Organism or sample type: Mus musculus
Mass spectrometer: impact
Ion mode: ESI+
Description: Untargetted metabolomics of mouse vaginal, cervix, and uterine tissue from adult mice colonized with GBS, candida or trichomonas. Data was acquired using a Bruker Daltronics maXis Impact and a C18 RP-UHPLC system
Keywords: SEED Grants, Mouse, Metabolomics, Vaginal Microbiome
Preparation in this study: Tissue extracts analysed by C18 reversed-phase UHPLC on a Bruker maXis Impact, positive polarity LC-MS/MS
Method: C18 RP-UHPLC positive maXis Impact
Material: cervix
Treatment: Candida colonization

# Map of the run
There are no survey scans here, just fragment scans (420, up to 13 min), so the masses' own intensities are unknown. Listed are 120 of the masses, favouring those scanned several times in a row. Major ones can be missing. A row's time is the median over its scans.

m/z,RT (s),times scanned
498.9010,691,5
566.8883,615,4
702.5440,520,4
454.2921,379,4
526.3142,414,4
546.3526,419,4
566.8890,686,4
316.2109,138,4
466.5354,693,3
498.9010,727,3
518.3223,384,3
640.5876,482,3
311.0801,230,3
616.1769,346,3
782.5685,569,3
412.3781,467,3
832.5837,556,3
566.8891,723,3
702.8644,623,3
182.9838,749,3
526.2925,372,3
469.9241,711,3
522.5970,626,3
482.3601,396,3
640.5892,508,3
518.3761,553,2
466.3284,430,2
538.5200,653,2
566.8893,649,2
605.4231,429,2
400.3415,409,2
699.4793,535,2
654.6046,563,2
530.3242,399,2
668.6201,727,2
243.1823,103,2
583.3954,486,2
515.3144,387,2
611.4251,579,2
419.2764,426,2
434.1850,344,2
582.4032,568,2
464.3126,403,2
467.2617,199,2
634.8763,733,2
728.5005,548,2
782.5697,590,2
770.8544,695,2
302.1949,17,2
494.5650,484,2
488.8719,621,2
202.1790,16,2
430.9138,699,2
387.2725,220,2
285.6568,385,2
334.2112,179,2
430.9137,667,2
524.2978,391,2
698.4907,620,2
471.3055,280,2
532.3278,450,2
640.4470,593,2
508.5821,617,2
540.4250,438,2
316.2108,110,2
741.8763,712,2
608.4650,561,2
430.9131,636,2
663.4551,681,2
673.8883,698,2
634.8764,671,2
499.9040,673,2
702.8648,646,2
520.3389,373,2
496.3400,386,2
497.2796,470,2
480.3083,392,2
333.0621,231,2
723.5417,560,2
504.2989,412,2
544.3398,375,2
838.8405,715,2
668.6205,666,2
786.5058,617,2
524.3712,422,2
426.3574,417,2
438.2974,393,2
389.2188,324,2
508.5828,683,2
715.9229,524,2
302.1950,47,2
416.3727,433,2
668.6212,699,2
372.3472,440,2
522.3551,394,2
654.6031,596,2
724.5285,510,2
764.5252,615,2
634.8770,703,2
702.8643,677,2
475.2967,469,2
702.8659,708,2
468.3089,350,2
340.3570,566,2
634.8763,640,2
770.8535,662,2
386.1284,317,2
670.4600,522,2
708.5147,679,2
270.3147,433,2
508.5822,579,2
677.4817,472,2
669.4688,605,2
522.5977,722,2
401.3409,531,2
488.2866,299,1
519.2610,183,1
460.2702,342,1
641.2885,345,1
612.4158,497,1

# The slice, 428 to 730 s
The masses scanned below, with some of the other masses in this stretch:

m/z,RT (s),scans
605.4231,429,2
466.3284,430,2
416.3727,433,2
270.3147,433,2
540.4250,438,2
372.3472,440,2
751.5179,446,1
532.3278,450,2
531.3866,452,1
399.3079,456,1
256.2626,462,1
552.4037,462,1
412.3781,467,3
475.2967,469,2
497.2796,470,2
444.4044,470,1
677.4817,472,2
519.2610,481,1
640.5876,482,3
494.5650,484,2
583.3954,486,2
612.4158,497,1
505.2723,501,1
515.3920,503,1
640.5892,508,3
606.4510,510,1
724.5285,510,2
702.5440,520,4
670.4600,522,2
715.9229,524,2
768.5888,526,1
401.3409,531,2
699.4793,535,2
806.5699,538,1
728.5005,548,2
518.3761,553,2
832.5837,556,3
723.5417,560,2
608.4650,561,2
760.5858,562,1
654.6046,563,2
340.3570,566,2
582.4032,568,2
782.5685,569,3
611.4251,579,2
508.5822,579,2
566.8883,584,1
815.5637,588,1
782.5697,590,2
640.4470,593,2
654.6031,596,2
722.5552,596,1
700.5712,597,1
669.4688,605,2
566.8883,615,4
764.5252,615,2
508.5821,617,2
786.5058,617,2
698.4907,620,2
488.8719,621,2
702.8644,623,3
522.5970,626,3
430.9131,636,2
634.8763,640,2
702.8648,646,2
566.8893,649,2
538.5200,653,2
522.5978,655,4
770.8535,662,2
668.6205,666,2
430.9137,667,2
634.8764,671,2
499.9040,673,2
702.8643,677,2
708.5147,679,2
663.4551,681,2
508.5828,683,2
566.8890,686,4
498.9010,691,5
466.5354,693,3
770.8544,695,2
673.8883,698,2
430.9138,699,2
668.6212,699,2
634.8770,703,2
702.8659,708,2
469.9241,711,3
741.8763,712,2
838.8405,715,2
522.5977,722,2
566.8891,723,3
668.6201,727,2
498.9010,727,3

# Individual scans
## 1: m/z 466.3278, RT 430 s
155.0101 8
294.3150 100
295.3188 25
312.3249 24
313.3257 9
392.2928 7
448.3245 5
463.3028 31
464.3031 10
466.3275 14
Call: Ion C23H49NO6P+, likely [M+H]+ of C23H48NO6P; structure open. (p = 0.96). Likely class: Glycerophospholipids.
Chance of each structure for C23H48NO6P [M+H]+:
- CCCCCCCCC=CCCCCCCCCNCCOP(=O)(O)OCC(O)CO (in silico) (0.09)
- none of these (0.91)
Peaks:
- 466.3275 C23H49NO6P+ precursor
- 392.2928 C20H43NO4P+ (loss of C3H6O2)
- 312.3249 C20H42NO+
- 294.3150 C20H40N+
- 155.0101 C3H8O5P+

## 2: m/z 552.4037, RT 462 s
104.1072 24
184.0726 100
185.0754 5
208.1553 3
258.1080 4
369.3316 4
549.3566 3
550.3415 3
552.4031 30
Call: lysophosphatidylcholine; LPC 20:0; C28H58NO7P; [M+H]+.
Peaks:
- 552.4031 C28H59NO7P+ precursor
- 184.0726 C5H15NO4P+
- 104.1072 C5H14NO+

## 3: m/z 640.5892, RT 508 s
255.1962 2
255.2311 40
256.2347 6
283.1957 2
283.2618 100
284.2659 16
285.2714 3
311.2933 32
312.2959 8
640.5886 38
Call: Ion formula probably C39H78NO5+.
Peaks:
- 640.5886 C39H78NO5+ precursor
- 311.2933 C20H39O2+
- 283.2618 C18H35O2+
- 255.2311 C16H31O2+

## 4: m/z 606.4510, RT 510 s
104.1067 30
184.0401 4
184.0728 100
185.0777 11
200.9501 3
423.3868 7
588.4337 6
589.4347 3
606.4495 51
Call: Level 3: LPC 24:1 | C32H64NO7P | [M+H]+.
Peaks:
- 606.4495 C32H65NO7P+ precursor
- 184.0728 C5H15NO4P+
- 104.1067 C5H14NO+

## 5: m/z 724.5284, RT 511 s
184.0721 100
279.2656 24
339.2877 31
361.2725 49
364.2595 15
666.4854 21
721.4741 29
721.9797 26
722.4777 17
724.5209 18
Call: The ion is C41H75NO7P+. (p = 0.97). Likely class: Glycerophospholipids.
Peaks:
- 724.5209 C41H75NO7P+ precursor
- 666.4854 C38H69NO6P+ (loss of C3H6O)
- 364.2595 C18H39NO4P+
- 361.2725 C23H37O3+
- 339.2877 C21H39O3+
- 184.0721 C5H15NO4P+

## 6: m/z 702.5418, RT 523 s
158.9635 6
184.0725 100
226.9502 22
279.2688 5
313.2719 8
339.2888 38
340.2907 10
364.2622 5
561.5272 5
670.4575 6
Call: The ion is C39H77NO7P+. (p = 0.96). Likely class: Glycerophospholipids.
Peaks:
- 364.2622 C25H34NO+
- 339.2888 C21H39O3+
- 313.2719 C19H37O3+
- 279.2688 C19H35O+
- 184.0725 C5H15NO4P+

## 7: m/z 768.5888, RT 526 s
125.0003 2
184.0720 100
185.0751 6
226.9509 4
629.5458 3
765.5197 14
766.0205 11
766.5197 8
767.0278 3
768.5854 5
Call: Lipid: PC O-36:4 (C44H82NO7P, [M+H]+).
Peaks:
- 768.5854 C44H83NO7P+ precursor
- 184.0720 C5H15NO4P+

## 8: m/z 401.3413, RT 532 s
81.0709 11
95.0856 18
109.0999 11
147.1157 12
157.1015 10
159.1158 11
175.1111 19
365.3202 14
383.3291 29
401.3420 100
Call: Ion C27H45O2+, likely [M+H]+ of C27H44O2; structure open. (p = 0.88). Likely class: Steroids and steroid derivatives.
Chance of each structure for C27H44O2 [M+H]+:
- 7-Oxocholesterol, CC(C)CCCC(C)C1CCC2C3C(=O)C=C4CC(O)CCC4(C)C3CCC12C (0.06)
- CC(C)CCCC(C)C1CC(O)C2C3CC=C4CC(=O)CCC4(C)C3CCC12C (0.04)
- none of these (0.90)
Peaks:
- 401.3420 C27H45O2+ precursor
- 383.3291 C27H43O+ (loss of H2O)
- 365.3202 C27H41+ (loss of 2 H2O)
- 175.1111 C12H15O+
- 159.1158 C12H15+
- 157.1015 C12H13+
- 147.1157 C11H15+
- 109.0999 C8H13+
- 95.0856 C7H11+

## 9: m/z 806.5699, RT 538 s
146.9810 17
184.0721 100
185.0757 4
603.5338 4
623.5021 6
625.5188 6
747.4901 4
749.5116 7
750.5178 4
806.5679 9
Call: Ion C46H81NO8P+, likely [M+H]+ of C46H80NO8P; structure open. (p = 0.94). Likely class: Glycerophospholipids.
Peaks:
- 806.5679 C46H81NO8P+ precursor
- 749.5116 C43H74O8P+ (loss of C3H7N)
- 625.5188 C41H69O4+
- 603.5338 C39H71O4+
- 184.0721 C5H15NO4P+

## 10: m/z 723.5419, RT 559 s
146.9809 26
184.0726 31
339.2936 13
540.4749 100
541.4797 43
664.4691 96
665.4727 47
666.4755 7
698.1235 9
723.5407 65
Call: Ion C39H77N2NaO6P+, likely [M+Na]+ of C39H77N2O6P; structure open. (p = 0.97). Likely class: Sphingolipids.
Peaks:
- 723.5407 C39H77N2NaO6P+ precursor
- 664.4691 C36H68NNaO6P+ (loss of C3H9N)
- 146.9809 C2H5NaO4P+

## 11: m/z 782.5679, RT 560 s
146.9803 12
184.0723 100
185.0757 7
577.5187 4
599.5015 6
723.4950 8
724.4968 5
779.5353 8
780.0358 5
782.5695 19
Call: The ion is C42H82NNaO8P+. (p = 0.97). Likely class: Glycerophospholipids.
Peaks:
- 782.5695 C42H82NNaO8P+ precursor
- 723.4950 C39H73NaO8P+ (loss of C3H9N)

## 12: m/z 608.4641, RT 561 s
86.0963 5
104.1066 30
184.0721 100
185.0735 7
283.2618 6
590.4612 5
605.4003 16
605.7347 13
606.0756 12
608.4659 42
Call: [M+H]+ of LPC 24:0, C32H66NO7P (rule-based lipid annotation).
Peaks:
- 608.4659 C32H67NO7P+ precursor
- 283.2618 C18H35O2+
- 184.0721 C5H15NO4P+
- 104.1066 C5H14NO+
- 86.0963 C5H12N+

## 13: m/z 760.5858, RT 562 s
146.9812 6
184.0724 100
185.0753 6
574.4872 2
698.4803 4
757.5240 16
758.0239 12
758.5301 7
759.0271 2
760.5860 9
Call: Lipid PC 34:1 (C42H82NO8P, [M+H]+); chains and positions are not fixed. (p = 0.97).
Peaks:
- 760.5860 C42H83NO8P+ precursor
- 184.0724 C5H15NO4P+

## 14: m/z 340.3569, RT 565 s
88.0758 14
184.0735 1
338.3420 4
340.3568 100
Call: Ion C22H46NO+, likely [M+H]+ of C22H45NO; structure open. (p = 0.98).
Chance of each structure for C22H45NO [M+H]+:
- N-octadecylbutanamide, CCCCCCCCCCCCCCCCCCNC(=O)CCC (0.11)
- 4-octadecylmorpholine, CCCCCCCCCCCCCCCCCCN1CCOCC1 (0.06)
- 2-methyl-N-octadecylpropanamide, CCCCCCCCCCCCCCCCCCNC(=O)C(C)C (0.03)
- none of these (0.80)
Peaks:
- 340.3568 C22H46NO+ precursor
- 88.0758 C4H10NO+

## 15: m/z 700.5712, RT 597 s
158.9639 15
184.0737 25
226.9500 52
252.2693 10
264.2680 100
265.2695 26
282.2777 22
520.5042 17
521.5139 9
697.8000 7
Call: Lipid: HexCer 18:1;O2/16:0 (C40H77NO8, [M+H]+). Double-bond positions are not determined.
Peaks:
- 282.2777 C18H36NO+
- 264.2680 C18H34N+

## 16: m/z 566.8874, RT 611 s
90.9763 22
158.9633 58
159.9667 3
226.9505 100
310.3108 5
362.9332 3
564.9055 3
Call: Reads as salt cluster ion. (p = 0.80)

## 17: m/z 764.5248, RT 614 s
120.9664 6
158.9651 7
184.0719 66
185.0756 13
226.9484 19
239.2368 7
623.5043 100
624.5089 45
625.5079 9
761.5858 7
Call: The ion is C43H75NO8P+. (p = 0.99). Likely class: Glycerophospholipids.
Peaks:
- 623.5043 C41H67O4+
- 239.2368 C16H31O+
- 184.0719 C5H15NO4P+

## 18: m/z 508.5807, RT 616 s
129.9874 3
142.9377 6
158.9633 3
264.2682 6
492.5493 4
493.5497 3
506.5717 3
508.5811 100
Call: The ion is C35H74N+. This scan alone may not settle the call.

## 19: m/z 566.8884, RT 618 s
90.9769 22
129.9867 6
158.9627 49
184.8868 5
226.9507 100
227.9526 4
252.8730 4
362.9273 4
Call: Reads as salt cluster ion. (p = 0.80)

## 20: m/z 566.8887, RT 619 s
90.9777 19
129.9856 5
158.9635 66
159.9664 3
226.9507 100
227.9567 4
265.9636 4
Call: Reads as salt cluster ion. (p = 0.80)

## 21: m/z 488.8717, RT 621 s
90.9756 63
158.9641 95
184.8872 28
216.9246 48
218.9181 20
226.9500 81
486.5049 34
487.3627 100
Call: Reads as inorganic or metal-containing ion. (p = 0.80)

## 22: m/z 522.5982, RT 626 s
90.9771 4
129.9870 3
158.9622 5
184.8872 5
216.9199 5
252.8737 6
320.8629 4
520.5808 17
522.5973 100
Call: Reads as inorganic or metal-containing ion. (p = 0.80)

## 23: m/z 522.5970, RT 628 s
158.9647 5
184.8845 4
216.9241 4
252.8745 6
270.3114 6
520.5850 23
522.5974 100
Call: The ion is C36H76N+. This scan alone may not settle the call.

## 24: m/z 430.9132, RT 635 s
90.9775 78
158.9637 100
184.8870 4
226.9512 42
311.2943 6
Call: Reads as salt cluster ion. (p = 0.84)

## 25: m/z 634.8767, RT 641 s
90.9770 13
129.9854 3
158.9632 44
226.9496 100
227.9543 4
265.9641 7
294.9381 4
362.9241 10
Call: Reads as salt cluster ion. (p = 0.80)

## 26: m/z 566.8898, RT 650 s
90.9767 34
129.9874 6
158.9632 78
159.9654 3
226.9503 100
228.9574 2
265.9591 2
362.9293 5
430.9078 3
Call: Reads as salt cluster ion. (p = 0.80)

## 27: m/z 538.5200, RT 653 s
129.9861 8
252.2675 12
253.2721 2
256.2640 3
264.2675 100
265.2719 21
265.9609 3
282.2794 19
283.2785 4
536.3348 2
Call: Lipid: Cer 18:1;O2/16:0 (C34H67NO3, [M+H]+). Double-bond positions are not determined.
Peaks:
- 282.2794 C18H36NO+
- 264.2675 C18H34N+
- 252.2675 C17H34N+

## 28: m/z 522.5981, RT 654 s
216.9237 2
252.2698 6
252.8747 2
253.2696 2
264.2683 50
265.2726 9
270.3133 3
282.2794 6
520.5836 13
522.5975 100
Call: The ion is C36H76N+. This scan alone may not settle the call.

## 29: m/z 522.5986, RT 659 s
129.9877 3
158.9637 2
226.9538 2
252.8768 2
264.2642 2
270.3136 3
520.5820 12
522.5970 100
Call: The ion is C36H76N+.

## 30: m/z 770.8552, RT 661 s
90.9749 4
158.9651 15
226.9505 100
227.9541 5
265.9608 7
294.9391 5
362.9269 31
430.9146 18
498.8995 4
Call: Reads as salt cluster ion. This scan alone may not settle the call. (p = 0.85)

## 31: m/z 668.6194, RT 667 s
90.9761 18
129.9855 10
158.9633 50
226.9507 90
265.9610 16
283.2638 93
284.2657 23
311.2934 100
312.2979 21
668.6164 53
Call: Ion formula probably C41H82NO5+.

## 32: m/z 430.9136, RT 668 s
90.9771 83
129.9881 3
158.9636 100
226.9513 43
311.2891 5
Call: Reads as salt cluster ion. (p = 0.84)

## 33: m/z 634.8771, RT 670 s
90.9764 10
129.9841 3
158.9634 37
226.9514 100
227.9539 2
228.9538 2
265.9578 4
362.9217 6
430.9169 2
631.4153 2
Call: Reads as salt cluster ion. (p = 0.80)

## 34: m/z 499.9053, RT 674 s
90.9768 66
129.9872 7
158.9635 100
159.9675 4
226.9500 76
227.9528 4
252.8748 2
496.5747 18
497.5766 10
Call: Reads as inorganic or metal-containing ion. (p = 0.80)

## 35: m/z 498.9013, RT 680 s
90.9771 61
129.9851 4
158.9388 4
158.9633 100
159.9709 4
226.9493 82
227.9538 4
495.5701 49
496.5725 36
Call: Reads as salt cluster ion. (p = 0.80)

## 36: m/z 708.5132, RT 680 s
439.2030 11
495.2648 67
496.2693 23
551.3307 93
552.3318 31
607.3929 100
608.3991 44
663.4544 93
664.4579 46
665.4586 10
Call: Losses from the precursor: C2H7N to 663.4544. Candidate ion formulas, none certain: C51H66NO+, score 0.20. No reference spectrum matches.

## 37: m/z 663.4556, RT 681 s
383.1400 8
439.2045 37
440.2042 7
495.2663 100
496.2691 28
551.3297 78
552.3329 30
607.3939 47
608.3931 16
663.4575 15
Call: [M+H]+, C42H63O4P, CC(C)(C)c1ccc(OP(=O)(Oc2ccc(C(C)(C)C)cc2C(C)(C)C)Oc2ccc(C(C)(C)C)cc2C(C)(C)C)c(C(C)(C)C)c1, Tris(2,4-di-tert-butylphenyl)phosphate [level 2].
Peaks:
- 663.4575 C42H64O4P+ precursor
- 551.3297 C34H48O4P+
- 495.2663 C30H40O4P+
- 383.1400 C22H24O4P+

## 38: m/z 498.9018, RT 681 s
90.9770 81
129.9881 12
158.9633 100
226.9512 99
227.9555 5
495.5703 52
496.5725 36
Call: Reads as salt cluster ion. (p = 0.96)

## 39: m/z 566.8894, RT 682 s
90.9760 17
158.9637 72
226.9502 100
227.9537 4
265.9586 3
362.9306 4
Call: Reads as salt cluster ion. (p = 0.80)

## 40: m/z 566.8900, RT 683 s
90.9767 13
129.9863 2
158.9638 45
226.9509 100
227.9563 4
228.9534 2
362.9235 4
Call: Reads as salt cluster ion. (p = 0.80)

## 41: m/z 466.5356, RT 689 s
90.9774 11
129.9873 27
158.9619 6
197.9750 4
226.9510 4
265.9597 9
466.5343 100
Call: Reads as inorganic or metal-containing ion. (p = 0.80)

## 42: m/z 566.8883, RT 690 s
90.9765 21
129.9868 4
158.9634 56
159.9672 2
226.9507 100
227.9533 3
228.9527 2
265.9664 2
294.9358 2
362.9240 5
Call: Reads as salt cluster ion. (p = 0.80)

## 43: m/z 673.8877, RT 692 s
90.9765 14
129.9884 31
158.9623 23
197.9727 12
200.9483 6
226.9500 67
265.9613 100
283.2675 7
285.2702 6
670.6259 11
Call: Reads as inorganic or metal-containing ion. (p = 0.80)

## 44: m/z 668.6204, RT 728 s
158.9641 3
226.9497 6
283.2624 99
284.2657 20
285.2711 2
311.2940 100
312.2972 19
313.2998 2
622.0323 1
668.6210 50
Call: Ion formula probably C41H82NO5+.
Peaks:
- 668.6210 C41H82NO5+ precursor
- 311.2940 C20H39O2+
- 283.2624 C18H35O2+

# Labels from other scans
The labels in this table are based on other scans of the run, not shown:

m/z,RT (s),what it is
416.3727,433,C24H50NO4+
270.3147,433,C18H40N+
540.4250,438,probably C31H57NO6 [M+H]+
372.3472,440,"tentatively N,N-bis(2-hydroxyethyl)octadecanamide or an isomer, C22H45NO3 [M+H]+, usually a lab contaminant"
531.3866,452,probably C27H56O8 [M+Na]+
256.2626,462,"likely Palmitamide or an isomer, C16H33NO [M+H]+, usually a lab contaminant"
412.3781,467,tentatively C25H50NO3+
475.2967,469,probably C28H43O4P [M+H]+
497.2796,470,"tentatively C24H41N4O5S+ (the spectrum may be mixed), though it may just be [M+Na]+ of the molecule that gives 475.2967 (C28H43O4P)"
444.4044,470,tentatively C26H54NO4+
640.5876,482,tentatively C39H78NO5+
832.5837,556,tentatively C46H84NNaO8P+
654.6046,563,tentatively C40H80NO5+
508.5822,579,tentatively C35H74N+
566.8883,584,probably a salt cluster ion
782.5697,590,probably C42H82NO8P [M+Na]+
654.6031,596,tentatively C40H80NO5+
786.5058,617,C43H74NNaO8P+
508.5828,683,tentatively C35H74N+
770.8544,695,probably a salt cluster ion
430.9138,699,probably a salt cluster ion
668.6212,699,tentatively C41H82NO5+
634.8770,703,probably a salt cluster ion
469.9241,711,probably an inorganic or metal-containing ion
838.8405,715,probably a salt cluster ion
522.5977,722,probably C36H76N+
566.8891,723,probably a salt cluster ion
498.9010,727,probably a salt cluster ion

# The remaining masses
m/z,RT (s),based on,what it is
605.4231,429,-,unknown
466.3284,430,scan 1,probably C23H48NO6P [M+H]+
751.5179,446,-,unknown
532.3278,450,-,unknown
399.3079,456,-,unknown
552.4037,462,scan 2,"LPC 20:0, C28H58NO7P [M+H]+"
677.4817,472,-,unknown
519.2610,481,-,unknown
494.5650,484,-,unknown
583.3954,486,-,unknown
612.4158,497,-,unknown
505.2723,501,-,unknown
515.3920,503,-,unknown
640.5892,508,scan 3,tentatively C39H78NO5+
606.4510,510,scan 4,"LPC 24:1, C32H64NO7P [M+H]+"
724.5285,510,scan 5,C41H75NO7P+
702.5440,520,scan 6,C39H77NO7P+
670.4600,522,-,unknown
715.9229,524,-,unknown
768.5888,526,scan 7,"PC O-36:4, C44H82NO7P [M+H]+"
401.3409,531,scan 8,probably C27H44O2 [M+H]+
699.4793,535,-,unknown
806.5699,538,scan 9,probably C46H80NO8P [M+H]+
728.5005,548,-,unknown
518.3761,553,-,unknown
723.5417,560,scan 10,probably C39H77N2O6P [M+Na]+
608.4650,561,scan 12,"LPC 24:0, C32H66NO7P [M+H]+"
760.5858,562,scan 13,"PC 34:1, C42H82NO8P [M+H]+"
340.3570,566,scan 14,probably C22H45NO [M+H]+
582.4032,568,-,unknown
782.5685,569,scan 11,C42H82NNaO8P+
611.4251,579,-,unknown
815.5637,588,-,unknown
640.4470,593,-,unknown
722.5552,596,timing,probably [M+Na]+ of the molecule that gives 700.5712 (HexCer 18:1;O2/16:0)
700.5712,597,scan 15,"HexCer 18:1;O2/16:0, C40H77NO8 [M+H]+"
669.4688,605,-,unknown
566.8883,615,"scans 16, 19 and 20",probably a salt cluster ion
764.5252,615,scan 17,C43H75NO8P+
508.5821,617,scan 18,probably C35H74N+
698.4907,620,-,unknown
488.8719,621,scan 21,probably an inorganic or metal-containing ion
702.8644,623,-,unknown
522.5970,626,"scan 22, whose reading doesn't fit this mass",unknown
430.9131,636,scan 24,probably a salt cluster ion
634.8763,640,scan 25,probably a salt cluster ion
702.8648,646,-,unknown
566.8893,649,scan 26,probably a salt cluster ion
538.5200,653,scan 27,"Cer 18:1;O2/16:0, C34H67NO3 [M+H]+"
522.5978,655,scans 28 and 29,probably C36H76N+
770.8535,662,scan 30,probably a salt cluster ion
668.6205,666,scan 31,tentatively C41H82NO5+
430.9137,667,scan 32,probably a salt cluster ion
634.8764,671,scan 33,probably a salt cluster ion
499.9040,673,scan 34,probably an inorganic or metal-containing ion
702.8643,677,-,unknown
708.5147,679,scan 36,unknown
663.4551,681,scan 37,"putatively Tris(2,4-di-tert-butylphenyl)phosphate, C42H63O4P [M+H]+, usually a lab contaminant"
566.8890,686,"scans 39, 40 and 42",probably a salt cluster ion
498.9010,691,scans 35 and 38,probably a salt cluster ion
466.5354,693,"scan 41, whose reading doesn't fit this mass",unknown
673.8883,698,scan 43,probably an inorganic or metal-containing ion
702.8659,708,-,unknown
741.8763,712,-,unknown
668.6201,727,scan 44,tentatively C41H82NO5+

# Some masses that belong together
- At 597 s, 2 masses probably come from one molecule, HexCer 18:1;O2/16:0 (C40H77NO8): 700.5712 [M+H]+ and 722.5552 [M+Na]+.